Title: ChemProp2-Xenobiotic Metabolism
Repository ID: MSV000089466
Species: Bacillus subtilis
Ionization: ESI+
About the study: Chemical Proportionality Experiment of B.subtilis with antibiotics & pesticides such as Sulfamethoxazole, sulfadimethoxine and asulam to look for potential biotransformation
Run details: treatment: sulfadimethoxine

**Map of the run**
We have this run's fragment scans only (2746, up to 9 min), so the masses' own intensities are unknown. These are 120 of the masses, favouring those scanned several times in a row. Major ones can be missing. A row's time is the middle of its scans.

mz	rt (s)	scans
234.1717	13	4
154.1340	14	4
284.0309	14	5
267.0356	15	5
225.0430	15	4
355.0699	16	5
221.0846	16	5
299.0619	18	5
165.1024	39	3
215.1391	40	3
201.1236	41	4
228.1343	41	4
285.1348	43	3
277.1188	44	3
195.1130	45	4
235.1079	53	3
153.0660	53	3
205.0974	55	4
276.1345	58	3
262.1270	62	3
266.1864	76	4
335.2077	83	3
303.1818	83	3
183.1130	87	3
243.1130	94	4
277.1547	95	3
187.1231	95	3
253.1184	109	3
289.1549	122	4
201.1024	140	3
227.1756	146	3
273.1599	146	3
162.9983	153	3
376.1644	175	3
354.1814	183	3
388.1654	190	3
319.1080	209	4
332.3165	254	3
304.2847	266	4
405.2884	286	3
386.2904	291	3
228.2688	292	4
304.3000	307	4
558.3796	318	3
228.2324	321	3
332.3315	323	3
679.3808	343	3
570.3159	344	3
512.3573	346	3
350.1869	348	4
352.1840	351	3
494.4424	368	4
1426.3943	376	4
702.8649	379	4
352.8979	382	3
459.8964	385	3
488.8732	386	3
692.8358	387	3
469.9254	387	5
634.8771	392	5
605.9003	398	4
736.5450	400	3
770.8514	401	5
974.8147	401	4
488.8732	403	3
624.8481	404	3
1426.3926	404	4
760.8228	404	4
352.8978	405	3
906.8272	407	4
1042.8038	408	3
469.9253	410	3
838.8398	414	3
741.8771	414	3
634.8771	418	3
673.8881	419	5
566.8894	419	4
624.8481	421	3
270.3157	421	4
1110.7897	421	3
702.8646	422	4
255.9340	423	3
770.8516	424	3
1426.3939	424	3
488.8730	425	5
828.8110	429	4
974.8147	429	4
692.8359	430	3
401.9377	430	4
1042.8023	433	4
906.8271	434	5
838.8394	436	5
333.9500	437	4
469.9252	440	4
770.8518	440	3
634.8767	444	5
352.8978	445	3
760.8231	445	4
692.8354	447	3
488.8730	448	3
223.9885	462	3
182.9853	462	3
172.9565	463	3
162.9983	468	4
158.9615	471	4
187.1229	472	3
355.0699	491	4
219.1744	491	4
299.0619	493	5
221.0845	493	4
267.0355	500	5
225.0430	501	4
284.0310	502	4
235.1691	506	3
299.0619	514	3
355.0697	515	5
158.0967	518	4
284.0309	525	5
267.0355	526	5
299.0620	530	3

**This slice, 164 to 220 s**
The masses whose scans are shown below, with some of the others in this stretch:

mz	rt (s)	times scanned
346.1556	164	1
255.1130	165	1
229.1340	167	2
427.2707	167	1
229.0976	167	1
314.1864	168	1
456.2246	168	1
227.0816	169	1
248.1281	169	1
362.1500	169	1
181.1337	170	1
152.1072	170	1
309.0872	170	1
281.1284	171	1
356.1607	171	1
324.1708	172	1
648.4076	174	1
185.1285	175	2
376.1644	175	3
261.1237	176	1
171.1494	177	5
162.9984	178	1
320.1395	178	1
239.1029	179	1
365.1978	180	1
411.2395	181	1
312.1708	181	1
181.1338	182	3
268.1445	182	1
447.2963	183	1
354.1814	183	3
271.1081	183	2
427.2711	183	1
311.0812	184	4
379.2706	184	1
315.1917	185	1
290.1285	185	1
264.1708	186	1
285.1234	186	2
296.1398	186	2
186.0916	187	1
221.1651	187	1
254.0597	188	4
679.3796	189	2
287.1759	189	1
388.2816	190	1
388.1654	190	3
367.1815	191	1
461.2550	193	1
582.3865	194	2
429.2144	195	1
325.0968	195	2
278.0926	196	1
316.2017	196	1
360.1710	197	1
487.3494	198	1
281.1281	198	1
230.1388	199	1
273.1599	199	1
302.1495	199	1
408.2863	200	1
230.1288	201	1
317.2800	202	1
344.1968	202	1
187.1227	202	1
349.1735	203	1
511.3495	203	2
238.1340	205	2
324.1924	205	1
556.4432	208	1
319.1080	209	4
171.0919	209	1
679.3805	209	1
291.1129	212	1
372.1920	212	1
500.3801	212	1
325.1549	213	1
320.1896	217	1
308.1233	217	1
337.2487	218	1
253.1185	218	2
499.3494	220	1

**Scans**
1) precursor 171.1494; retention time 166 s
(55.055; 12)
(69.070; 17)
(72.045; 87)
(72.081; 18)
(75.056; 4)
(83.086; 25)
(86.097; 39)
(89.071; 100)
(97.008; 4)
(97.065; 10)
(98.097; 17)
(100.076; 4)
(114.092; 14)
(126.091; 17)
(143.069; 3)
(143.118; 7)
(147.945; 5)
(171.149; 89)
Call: Likely formula C9H18N2O ([M+H]+, ion C9H19N2O+).
Fragment ions:
- 55.055 C4H7+ (C5H12N2O lost)
- 69.070 C5H9+ (C4H10N2O lost)
- 72.045 C3H6NO+ (C6H13N lost)
- 72.081 C4H10N+ (C5H9NO lost)
- 75.056 C2H7N2O+ (C7H12 lost)
- 83.086 C6H11+ (C3H8N2O lost)
- 86.097 C5H12N+ (C4H7NO lost)
- 89.071 C3H9N2O+ (C6H10 lost)
- 97.065 C6H9O+ (C3H10N2 lost)
- 98.097 C6H12N+ (C3H7NO lost)
- 114.092 C6H12NO+ (C3H7N lost)
- 126.091 C7H12NO+ (C2H7N lost)
- 143.118 C7H15N2O+ (C2H4 lost)
- 171.149 C9H19N2O+ (precursor)
Ranked candidates for C9H18N2O [M+H]+:
- 3-Cyclohexyl-1,1-dimethylurea, CN(C)C(=O)NC1CCCCC1 (0.23)
- something else (0.77)

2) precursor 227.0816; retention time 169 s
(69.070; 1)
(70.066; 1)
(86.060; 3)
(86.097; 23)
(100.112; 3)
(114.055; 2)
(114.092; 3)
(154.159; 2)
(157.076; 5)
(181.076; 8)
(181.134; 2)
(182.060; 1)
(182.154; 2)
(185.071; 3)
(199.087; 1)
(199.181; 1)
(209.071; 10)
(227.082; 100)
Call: Ion formula probably C13H11N2O2+.

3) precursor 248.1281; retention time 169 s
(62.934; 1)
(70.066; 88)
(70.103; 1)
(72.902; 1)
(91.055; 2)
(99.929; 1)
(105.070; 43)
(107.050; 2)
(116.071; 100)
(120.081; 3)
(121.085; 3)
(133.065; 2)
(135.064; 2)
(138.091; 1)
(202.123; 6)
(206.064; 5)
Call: [M+H]+ of C14H17NO3; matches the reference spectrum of O=C(O)C1CCCN1C(=O)CCc1ccccc1.
Fragment ions:
- 70.066 C4H8N+ pyrrolinium (proline/pyrrolidine immonium)
- 91.055 C7H7+ benzyl/tropylium
- 105.070 C8H9+ from *CCc1ccccc1
- 116.071 C5H10NO2+ from *N1CCCC1C(=O)O
- 133.065 C9H9O+ from *C(=O)CCc1ccccc1
- 202.123 C13H16NO+ (CH2O2 lost)

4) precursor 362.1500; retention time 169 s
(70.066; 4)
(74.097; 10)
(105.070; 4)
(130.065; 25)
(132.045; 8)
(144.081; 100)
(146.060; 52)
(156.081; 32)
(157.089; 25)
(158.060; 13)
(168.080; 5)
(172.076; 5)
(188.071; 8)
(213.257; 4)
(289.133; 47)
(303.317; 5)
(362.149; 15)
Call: Likely formula C21H19N3O3 ([M+H]+, ion C21H20N3O3+). Class: Harmala alkaloids.
Fragment ions:
- 70.066 C4H8N+
- 130.065 C9H8N+
- 132.045 C8H6NO+
- 144.081 C10H10N+
- 146.060 C9H8NO+
- 156.081 C11H10N+
- 157.089 C11H11N+•
- 158.060 C10H8NO+
- 172.076 C11H10NO+ (C10H10N2O2 lost)
- 188.071 C11H10NO2+ (C10H10N2O lost)
- 362.149 C21H20N3O3+ (precursor)
Ranked candidates for C21H19N3O3 [M+H]+:
- Indole-3-acetyl-L-tryptophan, O=C(Cc1c[nH]c2ccccc12)NC(Cc1c[nH]c2ccccc12)C(=O)O (0.12)
- O=C(O)C1Cc2c([nH]c3ccccc23)C(Cc2c[nH]c3ccc(O)cc23)N1 (in silico) (0.08)
- O=C(O)C1Cc2c([nH]c3ccccc23)C(Cc2c(O)[nH]c3ccccc23)N1 (in silico) (0.03)
- something else (0.77)

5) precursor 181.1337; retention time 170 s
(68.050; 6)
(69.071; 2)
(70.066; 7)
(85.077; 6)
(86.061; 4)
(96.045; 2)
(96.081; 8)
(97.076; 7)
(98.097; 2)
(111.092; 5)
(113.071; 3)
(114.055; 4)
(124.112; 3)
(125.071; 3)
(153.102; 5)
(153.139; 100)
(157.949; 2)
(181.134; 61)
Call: The ion is C10H17N2O+. Class: Carboxylic acids and derivatives.
Fragment ions:
- 68.050 C4H6N+ (C6H11NO lost)
- 70.066 C4H8N+ (C6H9NO lost)
- 85.077 C4H9N2+ (C6H8O lost)
- 96.081 C6H10N+ (C4H7NO lost)
- 97.076 C5H9N2+ (C5H8O lost)
- 111.092 C6H11N2+ (C4H6O lost)
- 153.102 C8H13N2O+ (C2H4 lost)
- 153.139 C9H17N2+ (CO lost)
- 181.134 C10H17N2O+ (precursor)

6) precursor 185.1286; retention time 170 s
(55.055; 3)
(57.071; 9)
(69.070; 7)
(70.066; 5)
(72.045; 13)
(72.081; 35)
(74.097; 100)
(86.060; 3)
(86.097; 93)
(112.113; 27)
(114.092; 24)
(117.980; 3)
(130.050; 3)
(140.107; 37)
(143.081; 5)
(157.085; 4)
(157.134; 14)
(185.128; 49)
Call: The ion is C9H17N2O2+. Class: Carboxylic acids and derivatives.
Fragment ions:
- 57.071 C4H9+ (C5H8N2O2 lost)
- 69.070 C5H9+ (C4H8N2O2 lost)
- 70.066 C4H8N+ (C5H9NO2 lost)
- 72.045 C3H6NO+ (C6H11NO lost)
- 72.081 C4H10N+ (C5H7NO2 lost)
- 74.097 C4H12N+ (C5H5NO2 lost)
- 86.097 C5H12N+ (C4H5NO2 lost)
- 112.113 C7H14N+ (C2H3NO2 lost)
- 114.092 C6H12NO+ (C3H5NO lost)
- 140.107 C8H14NO+ (CH3NO lost)
- 157.134 C8H17N2O+ (CO lost)
- 185.128 C9H17N2O2+ (precursor)
Ranked candidates for C9H16N2O2 [M+H]+:
- 3-methyl-6-(2-methylpropyl)piperazine-2,5-dione, CC(C)CC1NC(=O)C(C)NC1=O (0.16)
- 3-[(2S)-Butan-2-yl]-6-methylpiperazine-2,5-dione, CCC(C)C1NC(=O)C(C)NC1=O (0.08)
- something else (0.76)

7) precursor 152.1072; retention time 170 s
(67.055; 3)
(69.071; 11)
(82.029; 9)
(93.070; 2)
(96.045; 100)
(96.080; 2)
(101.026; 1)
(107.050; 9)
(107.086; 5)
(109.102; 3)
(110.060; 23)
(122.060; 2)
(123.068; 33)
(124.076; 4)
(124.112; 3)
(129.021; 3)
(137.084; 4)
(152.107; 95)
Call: The ion is C9H14NO+.
Fragment ions:
- 69.071 C5H9+ (C4H5NO lost)
- 82.029 C4H4NO+ (C5H10 lost)
- 96.045 C5H6NO+ (C4H8 lost)
- 107.050 C7H7O+ (C2H7N lost)
- 107.086 C8H11+ (CH3NO lost)
- 110.060 C6H8NO+ (C3H6 lost)
- 123.068 C7H9NO+•
- 152.107 C9H14NO+ (precursor)

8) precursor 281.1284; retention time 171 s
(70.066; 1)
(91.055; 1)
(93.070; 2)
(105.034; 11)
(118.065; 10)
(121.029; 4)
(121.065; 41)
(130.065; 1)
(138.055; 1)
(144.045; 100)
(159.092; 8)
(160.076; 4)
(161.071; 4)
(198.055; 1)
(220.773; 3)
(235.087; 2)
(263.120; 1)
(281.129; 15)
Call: Likely formula C17H16N2O2 ([M+H]+, ion C17H17N2O2+).
Fragment ions:
- 105.034 C7H5O+ (C10H12N2O lost)
- 118.065 C8H8N+ (C9H9NO2 lost)
- 121.065 C8H9O+ (C9H8N2O lost)
- 144.045 C9H6NO+ (C8H11NO lost)
- 159.092 C10H11N2+ (C7H6O2 lost)
- 160.076 C10H10NO+ (C7H7NO lost)
- 161.071 C9H9N2O+ (C8H8O lost)
- 281.129 C17H17N2O2+ (precursor)
Ranked candidates for C17H16N2O2 [M+H]+:
- N-[2-(4-hydroxyphenyl)ethyl]-1H-indole-2-carboxamide, O=C(NCCc1ccc(O)cc1)c1cc2ccccc2[nH]1 (0.42)
- N-[2-(4-hydroxyphenyl)ethyl]-1H-indole-3-carboxamide, O=C(NCCc1ccc(O)cc1)c1c[nH]c2ccccc12 (0.04)
- something else (0.54)

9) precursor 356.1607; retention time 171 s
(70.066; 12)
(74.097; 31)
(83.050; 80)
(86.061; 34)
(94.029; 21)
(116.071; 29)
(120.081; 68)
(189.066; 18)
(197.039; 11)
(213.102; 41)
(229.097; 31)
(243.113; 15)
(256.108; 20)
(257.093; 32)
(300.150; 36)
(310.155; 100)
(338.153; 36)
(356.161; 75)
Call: The ion is C19H22N3O4+.
Fragment ions:
- 70.066 C4H8N+
- 74.097 C4H12N+
- 83.050 C5H7O+
- 86.061 C4H8NO+
- 94.029 C5H4NO+
- 116.071 C5H10NO2+
- 120.081 C8H10N+
- 189.066 C10H9N2O2+ (C9H13NO2 lost)
- 213.102 C13H13N2O+ (C6H9NO3 lost)
- 229.097 C13H13N2O2+ (C6H9NO2 lost)
- 243.113 C14H15N2O2+ (C5H7NO2 lost)
- 256.108 C14H14N3O2+ (C5H8O2 lost)
- 257.093 C14H13N2O3+ (C5H9NO lost)
- 310.155 C18H20N3O2+ (CH2O2 lost)
- 356.161 C19H22N3O4+ (precursor)

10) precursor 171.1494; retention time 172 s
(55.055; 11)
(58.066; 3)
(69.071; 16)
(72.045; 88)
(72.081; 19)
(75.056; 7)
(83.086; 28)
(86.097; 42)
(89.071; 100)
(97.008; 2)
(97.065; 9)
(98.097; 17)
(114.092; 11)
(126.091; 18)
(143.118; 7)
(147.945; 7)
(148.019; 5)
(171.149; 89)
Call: Likely formula C9H18N2O ([M+H]+, ion C9H19N2O+).
Fragment ions:
- 55.055 C4H7+ (C5H12N2O lost)
- 69.071 C5H9+ (C4H10N2O lost)
- 72.045 C3H6NO+ (C6H13N lost)
- 72.081 C4H10N+ (C5H9NO lost)
- 75.056 C2H7N2O+ (C7H12 lost)
- 83.086 C6H11+ (C3H8N2O lost)
- 86.097 C5H12N+ (C4H7NO lost)
- 89.071 C3H9N2O+ (C6H10 lost)
- 97.065 C6H9O+ (C3H10N2 lost)
- 98.097 C6H12N+ (C3H7NO lost)
- 114.092 C6H12NO+ (C3H7N lost)
- 126.091 C7H12NO+ (C2H7N lost)
- 143.118 C7H15N2O+ (C2H4 lost)
- 171.149 C9H19N2O+ (precursor)
Ranked candidates for C9H18N2O [M+H]+:
- 3-Cyclohexyl-1,1-dimethylurea, CN(C)C(=O)NC1CCCCC1 (0.23)
- something else (0.77)

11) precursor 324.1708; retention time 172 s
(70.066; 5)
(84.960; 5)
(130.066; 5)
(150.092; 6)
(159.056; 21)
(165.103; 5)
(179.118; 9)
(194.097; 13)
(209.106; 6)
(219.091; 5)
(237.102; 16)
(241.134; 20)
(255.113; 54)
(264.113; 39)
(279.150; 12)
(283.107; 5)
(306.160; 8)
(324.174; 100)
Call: Losses from the precursor: H2O to 306.160, CH3NO to 279.150. Fragments with one fitting formula: 150.092 C9H12NO+, 130.066 C9H8N+. No confident formula. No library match.

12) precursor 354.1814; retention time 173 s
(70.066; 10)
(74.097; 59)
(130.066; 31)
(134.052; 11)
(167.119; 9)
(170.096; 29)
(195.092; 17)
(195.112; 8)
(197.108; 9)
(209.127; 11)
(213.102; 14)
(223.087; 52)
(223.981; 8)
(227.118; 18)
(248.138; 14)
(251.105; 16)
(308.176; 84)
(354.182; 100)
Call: The ion is C20H24N3O3+. Class: Carboxylic acids and derivatives.
Fragment ions:
- 70.066 C4H8N+
- 74.097 C4H12N+
- 130.066 C9H8N+
- 167.119 C9H15N2O+ (C11H9NO2 lost)
- 170.096 C12H12N+ (C8H12N2O3 lost)
- 195.092 C13H11N2+ (C7H13NO3 lost)
- 197.108 C13H13N2+ (C7H11NO3 lost)
- 213.102 C13H13N2O+ (C7H11NO2 lost)
- 223.087 C14H11N2O+ (C6H13NO2 lost)
- 227.118 C14H15N2O+ (C6H9NO2 lost)
- 308.176 C19H22N3O+ (CH2O2 lost)
- 354.182 C20H24N3O3+ (precursor)

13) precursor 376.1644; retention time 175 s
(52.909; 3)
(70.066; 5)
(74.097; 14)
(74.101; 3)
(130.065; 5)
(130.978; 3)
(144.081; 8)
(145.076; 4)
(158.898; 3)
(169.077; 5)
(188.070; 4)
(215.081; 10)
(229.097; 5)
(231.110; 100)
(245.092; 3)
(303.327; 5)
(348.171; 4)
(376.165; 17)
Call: The ion is C20H23N3NaO3+. Class: Carboxylic acids and derivatives. Another ion of the same compound would help confirm this.
Fragment ions:
- 70.066 C4H8N+
- 74.097 C4H12N+
- 130.065 C9H8N+
- 144.081 C10H10N+
- 169.077 C11H9N2+
- 188.070 C11H10NO2+ (C9H13N2NaO lost)
- 215.081 C12H11N2O2+ (C8H12NNaO lost)
- 229.097 C13H13N2O2+ (C7H10NNaO lost)
- 231.110 C11H16N2NaO2+ (C9H7NO lost)
- 376.165 C20H23N3NaO3+ (precursor)

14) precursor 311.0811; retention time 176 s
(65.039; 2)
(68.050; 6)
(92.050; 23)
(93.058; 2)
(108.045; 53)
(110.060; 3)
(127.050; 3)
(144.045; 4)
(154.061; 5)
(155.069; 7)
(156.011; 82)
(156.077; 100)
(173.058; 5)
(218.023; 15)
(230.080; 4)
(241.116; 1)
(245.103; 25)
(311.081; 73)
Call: Putatively Sulfadimethoxine (C12H14N4O4S, [M+H]+): O=S(=O)(Nc1cc(OC)nc(OC)n1)c1ccc(N)cc1 Could also be Sulfadoxine (COc1ncnc(NS(=O)(=O)c2ccc(N)cc2)c1OC).
Fragment ions:
- 65.039 C5H5+
- 68.050 C4H6N+
- 92.050 C6H6N+
- 108.045 C6H6NO+
- 110.060 C6H8NO+
- 127.050 C5H7N2O2+ (C7H8N2O2S lost)
- 154.061 C6H8N3O2+ (C6H7NO2S lost)
- 156.011 C6H6NO2S+ (C6H9N3O2 lost)
- 156.077 C6H10N3O2+ (C6H5NO2S lost)
- 218.023 C6H8N3O4S+ (C6H7N lost)
- 245.103 C12H13N4O2+ (H2O2S lost)
- 311.081 C12H15N4O4S+ (precursor)

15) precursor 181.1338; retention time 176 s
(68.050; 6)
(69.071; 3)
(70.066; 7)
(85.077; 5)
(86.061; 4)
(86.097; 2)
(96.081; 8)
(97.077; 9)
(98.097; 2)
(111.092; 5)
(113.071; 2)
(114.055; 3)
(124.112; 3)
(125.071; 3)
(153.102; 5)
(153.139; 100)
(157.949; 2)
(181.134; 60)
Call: The ion is C10H17N2O+. Class: Carboxylic acids and derivatives.
Fragment ions:
- 68.050 C4H6N+ (C6H11NO lost)
- 70.066 C4H8N+ (C6H9NO lost)
- 85.077 C4H9N2+ (C6H8O lost)
- 96.081 C6H10N+ (C4H7NO lost)
- 97.077 C5H9N2+ (C5H8O lost)
- 111.092 C6H11N2+ (C4H6O lost)
- 153.102 C8H13N2O+ (C2H4 lost)
- 153.139 C9H17N2+ (CO lost)
- 181.134 C10H17N2O+ (precursor)

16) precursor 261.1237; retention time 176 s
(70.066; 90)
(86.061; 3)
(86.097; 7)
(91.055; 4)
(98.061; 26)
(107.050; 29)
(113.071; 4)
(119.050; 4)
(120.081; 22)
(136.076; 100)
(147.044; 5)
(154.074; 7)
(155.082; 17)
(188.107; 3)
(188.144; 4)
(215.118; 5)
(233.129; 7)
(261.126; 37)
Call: Neutral formula C14H16N2O3 ([M+H]+); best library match cyclo(tyrosyl-prolyl), SMILES O=C1C(Cc2ccc(O)cc2)N=C(O)C2CCCN12. Compound class: Organic acids and derivatives > Carboxylic acids and derivatives.
Fragment ions:
- 70.066 C4H8N+ pyrrolinium (proline/pyrrolidine immonium)
- 98.061 C5H8NO+ (C9H9NO2 lost)
- 107.050 C7H7O+ hydroxybenzyl
- 113.071 C5H9N2O+ (C9H8O2 lost)
- 119.050 C8H7O+ (C6H10N2O2 lost)
- 136.076 C8H10NO+ tyrosine immonium
- 147.044 C9H7O2+ (C5H10N2O lost)
- 155.082 C7H11N2O2+ from *C1N=C(O)C2CCCN2C1=O
- 188.107 C12H14NO+ (C2H3NO2 lost)
- 233.129 C13H17N2O2+ (CO lost)
- 261.126 C14H17N2O3+ (precursor)

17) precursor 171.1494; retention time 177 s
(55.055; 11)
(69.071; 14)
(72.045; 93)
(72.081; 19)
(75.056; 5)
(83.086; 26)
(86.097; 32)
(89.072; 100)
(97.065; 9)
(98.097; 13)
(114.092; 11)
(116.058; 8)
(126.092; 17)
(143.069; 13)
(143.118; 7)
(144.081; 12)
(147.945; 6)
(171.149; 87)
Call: Likely formula C9H18N2O ([M+H]+, ion C9H19N2O+).
Fragment ions:
- 55.055 C4H7+ (C5H12N2O lost)
- 69.071 C5H9+ (C4H10N2O lost)
- 72.045 C3H6NO+ (C6H13N lost)
- 72.081 C4H10N+ (C5H9NO lost)
- 75.056 C2H7N2O+ (C7H12 lost)
- 83.086 C6H11+ (C3H8N2O lost)
- 86.097 C5H12N+ (C4H7NO lost)
- 89.072 C3H9N2O+ (C6H10 lost)
- 97.065 C6H9O+ (C3H10N2 lost)
- 98.097 C6H12N+ (C3H7NO lost)
- 114.092 C6H12NO+ (C3H7N lost)
- 126.092 C7H12NO+ (C2H7N lost)
- 143.118 C7H15N2O+ (C2H4 lost)
- 171.149 C9H19N2O+ (precursor)
Ranked candidates for C9H18N2O [M+H]+:
- 3-Cyclohexyl-1,1-dimethylurea, CN(C)C(=O)NC1CCCCC1 (0.23)
- something else (0.77)

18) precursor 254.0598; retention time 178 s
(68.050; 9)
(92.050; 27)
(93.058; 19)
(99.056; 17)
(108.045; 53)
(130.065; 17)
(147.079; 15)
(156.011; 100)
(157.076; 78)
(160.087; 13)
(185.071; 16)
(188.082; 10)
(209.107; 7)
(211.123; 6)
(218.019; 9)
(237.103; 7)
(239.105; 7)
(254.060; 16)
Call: Likely formula C10H11N3O3S ([M+H]+, ion C10H12N3O3S+).
Fragment ions:
- 68.050 C4H6N+ (C6H6N2O3S lost)
- 92.050 C6H6N+ (C4H6N2O3S lost)
- 93.058 C6H7N+•
- 99.056 C4H7N2O+ (C6H5NO2S lost)
- 108.045 C6H6NO+ (C4H6N2O2S lost)
- 130.065 C9H8N+ (CH4N2O3S lost)
- 147.079 C8H9N3+•
- 156.011 C6H6NO2S+ (C4H6N2O lost)
- 157.076 C10H9N2+ (H3NO3S lost)
- 160.087 C9H10N3+ (CH2O3S lost)
- 188.082 C10H10N3O+ (H2O2S lost)
- 254.060 C10H12N3O3S+ (precursor)

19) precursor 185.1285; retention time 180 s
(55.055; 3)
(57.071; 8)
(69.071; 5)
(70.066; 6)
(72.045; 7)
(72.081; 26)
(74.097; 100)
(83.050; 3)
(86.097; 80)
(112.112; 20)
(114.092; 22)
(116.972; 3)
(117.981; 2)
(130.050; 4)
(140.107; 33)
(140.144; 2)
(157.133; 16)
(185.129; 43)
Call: The ion is C9H17N2O2+. Class: Carboxylic acids and derivatives.
Fragment ions:
- 57.071 C4H9+ (C5H8N2O2 lost)
- 69.071 C5H9+ (C4H8N2O2 lost)
- 70.066 C4H8N+ (C5H9NO2 lost)
- 72.045 C3H6NO+ (C6H11NO lost)
- 72.081 C4H10N+ (C5H7NO2 lost)
- 74.097 C4H12N+ (C5H5NO2 lost)
- 86.097 C5H12N+ (C4H5NO2 lost)
- 112.112 C7H14N+ (C2H3NO2 lost)
- 114.092 C6H12NO+ (C3H5NO lost)
- 140.107 C8H14NO+ (CH3NO lost)
- 157.133 C8H17N2O+ (CO lost)
- 185.129 C9H17N2O2+ (precursor)

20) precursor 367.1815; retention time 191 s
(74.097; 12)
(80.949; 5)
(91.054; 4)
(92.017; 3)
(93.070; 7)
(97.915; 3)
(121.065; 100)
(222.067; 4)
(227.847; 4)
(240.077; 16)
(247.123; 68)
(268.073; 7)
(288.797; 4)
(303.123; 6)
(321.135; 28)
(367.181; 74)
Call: Fragments with one fitting formula: 121.065 C8H9O+, 93.070 C7H9+, 74.097 C4H12N+. No confident formula. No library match.

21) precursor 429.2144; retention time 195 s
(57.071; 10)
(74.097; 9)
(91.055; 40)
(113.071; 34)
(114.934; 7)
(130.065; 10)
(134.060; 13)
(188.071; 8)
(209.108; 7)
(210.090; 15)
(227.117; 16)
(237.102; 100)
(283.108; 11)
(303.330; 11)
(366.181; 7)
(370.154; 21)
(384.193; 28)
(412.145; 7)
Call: Losses from the precursor: CH3NO to 384.193. Fragments with one fitting formula: 130.065 C9H8N+, 113.071 C5H9N2O+, 91.055 C7H7+, 74.097 C4H12N+. No confident formula. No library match.

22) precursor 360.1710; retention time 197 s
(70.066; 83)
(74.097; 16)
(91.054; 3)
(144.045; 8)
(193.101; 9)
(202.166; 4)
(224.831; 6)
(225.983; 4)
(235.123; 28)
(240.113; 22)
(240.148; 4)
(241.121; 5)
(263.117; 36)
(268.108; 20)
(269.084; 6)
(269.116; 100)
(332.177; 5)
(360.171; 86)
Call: Likely formula C22H21N3O2 ([M+H]+, ion C22H22N3O2+).
Fragment ions:
- 70.066 C4H8N+
- 74.097 C4H12N+
- 144.045 C9H6NO+
- 193.101 C15H13+ (C7H9N3O2 lost)
- 235.123 C16H15N2+ (C6H7NO2 lost)
- 240.113 C14H14N3O+ (C8H8O lost)
- 269.116 C15H15N3O2+•
- 332.177 C21H22N3O+ (CO lost)
- 360.171 C22H22N3O2+ (precursor)

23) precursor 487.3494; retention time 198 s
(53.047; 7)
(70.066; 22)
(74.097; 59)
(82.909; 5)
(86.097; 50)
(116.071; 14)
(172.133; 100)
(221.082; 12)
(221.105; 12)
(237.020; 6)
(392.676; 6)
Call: Fragments with one fitting formula: 172.133 C9H18NO2+, 116.071 C5H10NO2+, 86.097 C5H12N+. No confident formula. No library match.

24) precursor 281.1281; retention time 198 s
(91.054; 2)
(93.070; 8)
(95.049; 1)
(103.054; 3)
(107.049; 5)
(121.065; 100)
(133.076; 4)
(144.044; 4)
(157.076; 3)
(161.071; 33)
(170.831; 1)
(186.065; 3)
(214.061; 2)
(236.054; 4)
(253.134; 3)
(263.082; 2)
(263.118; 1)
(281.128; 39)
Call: Likely formula C17H16N2O2 ([M+H]+, ion C17H17N2O2+).
Fragment ions:
- 93.070 C7H9+ (C10H8N2O2 lost)
- 107.049 C7H7O+ (C10H10N2O lost)
- 121.065 C8H9O+ (C9H8N2O lost)
- 133.076 C8H9N2+ (C9H8O2 lost)
- 144.044 C9H6NO+ (C8H11NO lost)
- 161.071 C9H9N2O+ (C8H8O lost)
- 281.128 C17H17N2O2+ (precursor)
Ranked candidates for C17H16N2O2 [M+H]+:
- O=C1Nc2ccccc2C1C=NCCc1ccc(O)cc1 (0.06)
- N-[2-(4-hydroxyphenyl)ethyl]-1H-indole-2-carboxamide, O=C(NCCc1ccc(O)cc1)c1cc2ccccc2[nH]1 (0.04)
- something else (0.90)

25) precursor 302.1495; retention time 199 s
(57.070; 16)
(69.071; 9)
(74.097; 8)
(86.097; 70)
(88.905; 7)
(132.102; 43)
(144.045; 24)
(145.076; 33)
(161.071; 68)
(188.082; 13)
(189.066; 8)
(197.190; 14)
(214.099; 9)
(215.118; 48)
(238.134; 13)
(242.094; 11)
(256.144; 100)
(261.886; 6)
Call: Losses from the precursor: CH2O2 to 256.144, CH2O2 + H2O to 238.134. Formula candidates: C16H20N3O3+, score 0.61. Top candidate: [M+H]+ of C16H19N3O3. If C16H20N3O3+: fragment formulas: 256.144 C15H18N3O+, 242.094 C13H12N3O2+, 238.134 C15H16N3+, 215.118 C13H15N2O+, 189.066 C10H9N2O2+, 188.082 C10H10N3O+, 161.071 C9H9N2O+, 145.076 C9H9N2+, 144.045 C9H6NO+, 132.102 C6H14NO2+, 86.097 C5H12N+, 74.097 C4H12N+, 69.071 C5H9+, 57.070 C4H9+. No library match.

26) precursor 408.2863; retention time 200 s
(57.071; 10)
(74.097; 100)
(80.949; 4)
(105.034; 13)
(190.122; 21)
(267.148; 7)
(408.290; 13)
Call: Fragments with one fitting formula: 74.097 C4H12N+. Formula candidates: C22H38N3O4+, score 0.22. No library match.

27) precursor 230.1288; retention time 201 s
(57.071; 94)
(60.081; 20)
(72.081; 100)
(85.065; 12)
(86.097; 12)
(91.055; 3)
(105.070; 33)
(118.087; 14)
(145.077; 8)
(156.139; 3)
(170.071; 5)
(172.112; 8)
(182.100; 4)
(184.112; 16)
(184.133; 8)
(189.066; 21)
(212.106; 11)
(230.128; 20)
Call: Fragments with one fitting formula: 172.112 C12H14N+, 145.077 C9H9N2+, 105.070 C8H9+, 86.097 C5H12N+, 85.065 C5H9O+, 72.081 C4H10N+. No confident formula. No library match.

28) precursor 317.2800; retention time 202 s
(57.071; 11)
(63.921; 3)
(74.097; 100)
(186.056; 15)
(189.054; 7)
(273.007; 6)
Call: Fragments with one fitting formula: 74.097 C4H12N+. Formula candidates: C17H37N2O3+, score 0.24. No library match.

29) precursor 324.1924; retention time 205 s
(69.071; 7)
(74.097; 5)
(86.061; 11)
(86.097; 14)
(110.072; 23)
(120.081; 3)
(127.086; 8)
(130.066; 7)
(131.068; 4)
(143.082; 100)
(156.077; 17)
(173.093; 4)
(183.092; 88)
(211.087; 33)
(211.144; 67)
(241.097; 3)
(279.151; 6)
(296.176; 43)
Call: Fragments with one fitting formula: 156.077 C6H10N3O2+, 143.082 C6H11N2O2+, 130.066 C9H8N+, 127.086 C6H11N2O+, 110.072 C5H8N3+, 86.097 C5H12N+, 86.061 C4H8NO+. Formula candidates: C16H26N3O4+, score 0.23. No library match.

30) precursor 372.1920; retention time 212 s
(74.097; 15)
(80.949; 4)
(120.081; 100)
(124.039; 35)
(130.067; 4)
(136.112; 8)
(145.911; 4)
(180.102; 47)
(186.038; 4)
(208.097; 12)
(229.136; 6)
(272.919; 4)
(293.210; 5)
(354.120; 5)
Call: Likely formula C20H25N3O4 ([M+H]+, ion C20H26N3O4+). Class: Carboxylic acids and derivatives.
Fragment ions:
- 74.097 C4H12N+
- 120.081 C8H10N+
- 124.039 C6H6NO2+
- 136.112 C9H14N+
- 180.102 C10H14NO2+ (C10H12N2O2 lost)
- 208.097 C11H14NO3+ (C9H12N2O lost)
Ranked candidates for C20H25N3O4 [M+H]+:
- CC(C)CC(NC(=O)c1ccco1)C(=O)NC(Cc1ccccc1)C(N)=O (0.48)
- something else (0.52)

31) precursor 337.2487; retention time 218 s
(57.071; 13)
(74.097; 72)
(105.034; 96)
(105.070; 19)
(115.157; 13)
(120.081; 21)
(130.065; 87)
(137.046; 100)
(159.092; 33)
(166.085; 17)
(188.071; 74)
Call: Fragments with one fitting formula: 137.046 C5H5N4O+, 130.065 C9H8N+, 120.081 C8H10N+, 105.070 C8H9+, 74.097 C4H12N+. No confident formula. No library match.

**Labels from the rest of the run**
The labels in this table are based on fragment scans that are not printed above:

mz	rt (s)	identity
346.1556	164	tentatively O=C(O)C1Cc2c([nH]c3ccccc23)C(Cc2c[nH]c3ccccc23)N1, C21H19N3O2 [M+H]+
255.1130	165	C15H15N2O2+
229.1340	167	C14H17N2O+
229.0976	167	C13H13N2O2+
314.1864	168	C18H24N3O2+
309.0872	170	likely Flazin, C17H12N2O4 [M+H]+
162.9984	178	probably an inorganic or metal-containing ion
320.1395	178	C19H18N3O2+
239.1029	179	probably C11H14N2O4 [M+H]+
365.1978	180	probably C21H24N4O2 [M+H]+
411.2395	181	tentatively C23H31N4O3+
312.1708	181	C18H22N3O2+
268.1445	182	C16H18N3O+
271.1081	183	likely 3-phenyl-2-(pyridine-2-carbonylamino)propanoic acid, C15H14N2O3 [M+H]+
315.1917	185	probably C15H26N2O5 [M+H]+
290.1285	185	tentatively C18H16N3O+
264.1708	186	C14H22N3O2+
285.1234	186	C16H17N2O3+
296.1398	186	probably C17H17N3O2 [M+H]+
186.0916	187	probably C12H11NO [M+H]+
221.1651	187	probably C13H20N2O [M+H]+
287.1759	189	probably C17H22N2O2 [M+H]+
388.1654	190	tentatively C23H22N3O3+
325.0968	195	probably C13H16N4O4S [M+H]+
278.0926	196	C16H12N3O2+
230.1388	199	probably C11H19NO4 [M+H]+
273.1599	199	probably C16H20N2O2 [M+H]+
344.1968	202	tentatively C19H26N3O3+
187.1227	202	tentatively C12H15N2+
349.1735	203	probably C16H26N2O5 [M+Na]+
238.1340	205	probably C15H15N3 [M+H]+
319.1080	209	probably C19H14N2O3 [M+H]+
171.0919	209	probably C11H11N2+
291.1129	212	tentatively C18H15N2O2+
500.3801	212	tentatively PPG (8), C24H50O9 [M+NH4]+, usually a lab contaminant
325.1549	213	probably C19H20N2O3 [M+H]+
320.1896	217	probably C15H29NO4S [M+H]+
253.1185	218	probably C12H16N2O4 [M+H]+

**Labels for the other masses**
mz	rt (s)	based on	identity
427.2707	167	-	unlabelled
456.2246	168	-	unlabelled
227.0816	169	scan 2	tentatively C13H11N2O2+
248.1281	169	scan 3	putatively O=C(O)C1CCCN1C(=O)CCc1ccccc1, C14H17NO3 [M+H]+
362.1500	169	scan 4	probably C21H19N3O3 [M+H]+
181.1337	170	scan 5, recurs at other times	C10H17N2O+ (perhaps background, or a peak's tail)
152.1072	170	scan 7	C9H14NO+
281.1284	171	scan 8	probably C17H16N2O2 [M+H]+
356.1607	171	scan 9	C19H22N3O4+
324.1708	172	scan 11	unlabelled
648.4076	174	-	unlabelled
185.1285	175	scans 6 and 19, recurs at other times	C9H17N2O2+ (perhaps background, or a peak's tail)
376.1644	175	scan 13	probably C20H23N3NaO3+
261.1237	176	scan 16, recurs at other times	putatively cyclo(tyrosyl-prolyl), C14H16N2O3 [M+H]+ (perhaps background, or a peak's tail)
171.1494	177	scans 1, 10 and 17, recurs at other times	probably C9H18N2O [M+H]+ (perhaps background, or a peak's tail)
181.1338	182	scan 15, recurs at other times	C10H17N2O+ (perhaps background, or a peak's tail)
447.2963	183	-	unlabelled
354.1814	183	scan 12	C20H24N3O3+
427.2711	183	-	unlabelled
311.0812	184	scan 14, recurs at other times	putatively Sulfadimethoxine or an isomer, C12H14N4O4S [M+H]+, often an added standard (perhaps background, or a peak's tail)
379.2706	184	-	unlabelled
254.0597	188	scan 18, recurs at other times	probably C10H11N3O3S [M+H]+ (perhaps background, or a peak's tail)
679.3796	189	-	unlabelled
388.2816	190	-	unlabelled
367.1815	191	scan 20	unlabelled
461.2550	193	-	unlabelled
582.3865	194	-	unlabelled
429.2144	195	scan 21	unlabelled
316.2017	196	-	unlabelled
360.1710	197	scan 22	probably C22H21N3O2 [M+H]+
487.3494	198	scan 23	unlabelled
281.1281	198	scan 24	probably C17H16N2O2 [M+H]+
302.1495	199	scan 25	unlabelled
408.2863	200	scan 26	unlabelled
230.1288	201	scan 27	unlabelled
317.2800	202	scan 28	unlabelled
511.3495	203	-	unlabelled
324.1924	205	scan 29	unlabelled
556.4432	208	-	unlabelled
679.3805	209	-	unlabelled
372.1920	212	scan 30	probably C20H25N3O4 [M+H]+
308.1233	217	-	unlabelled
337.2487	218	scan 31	unlabelled
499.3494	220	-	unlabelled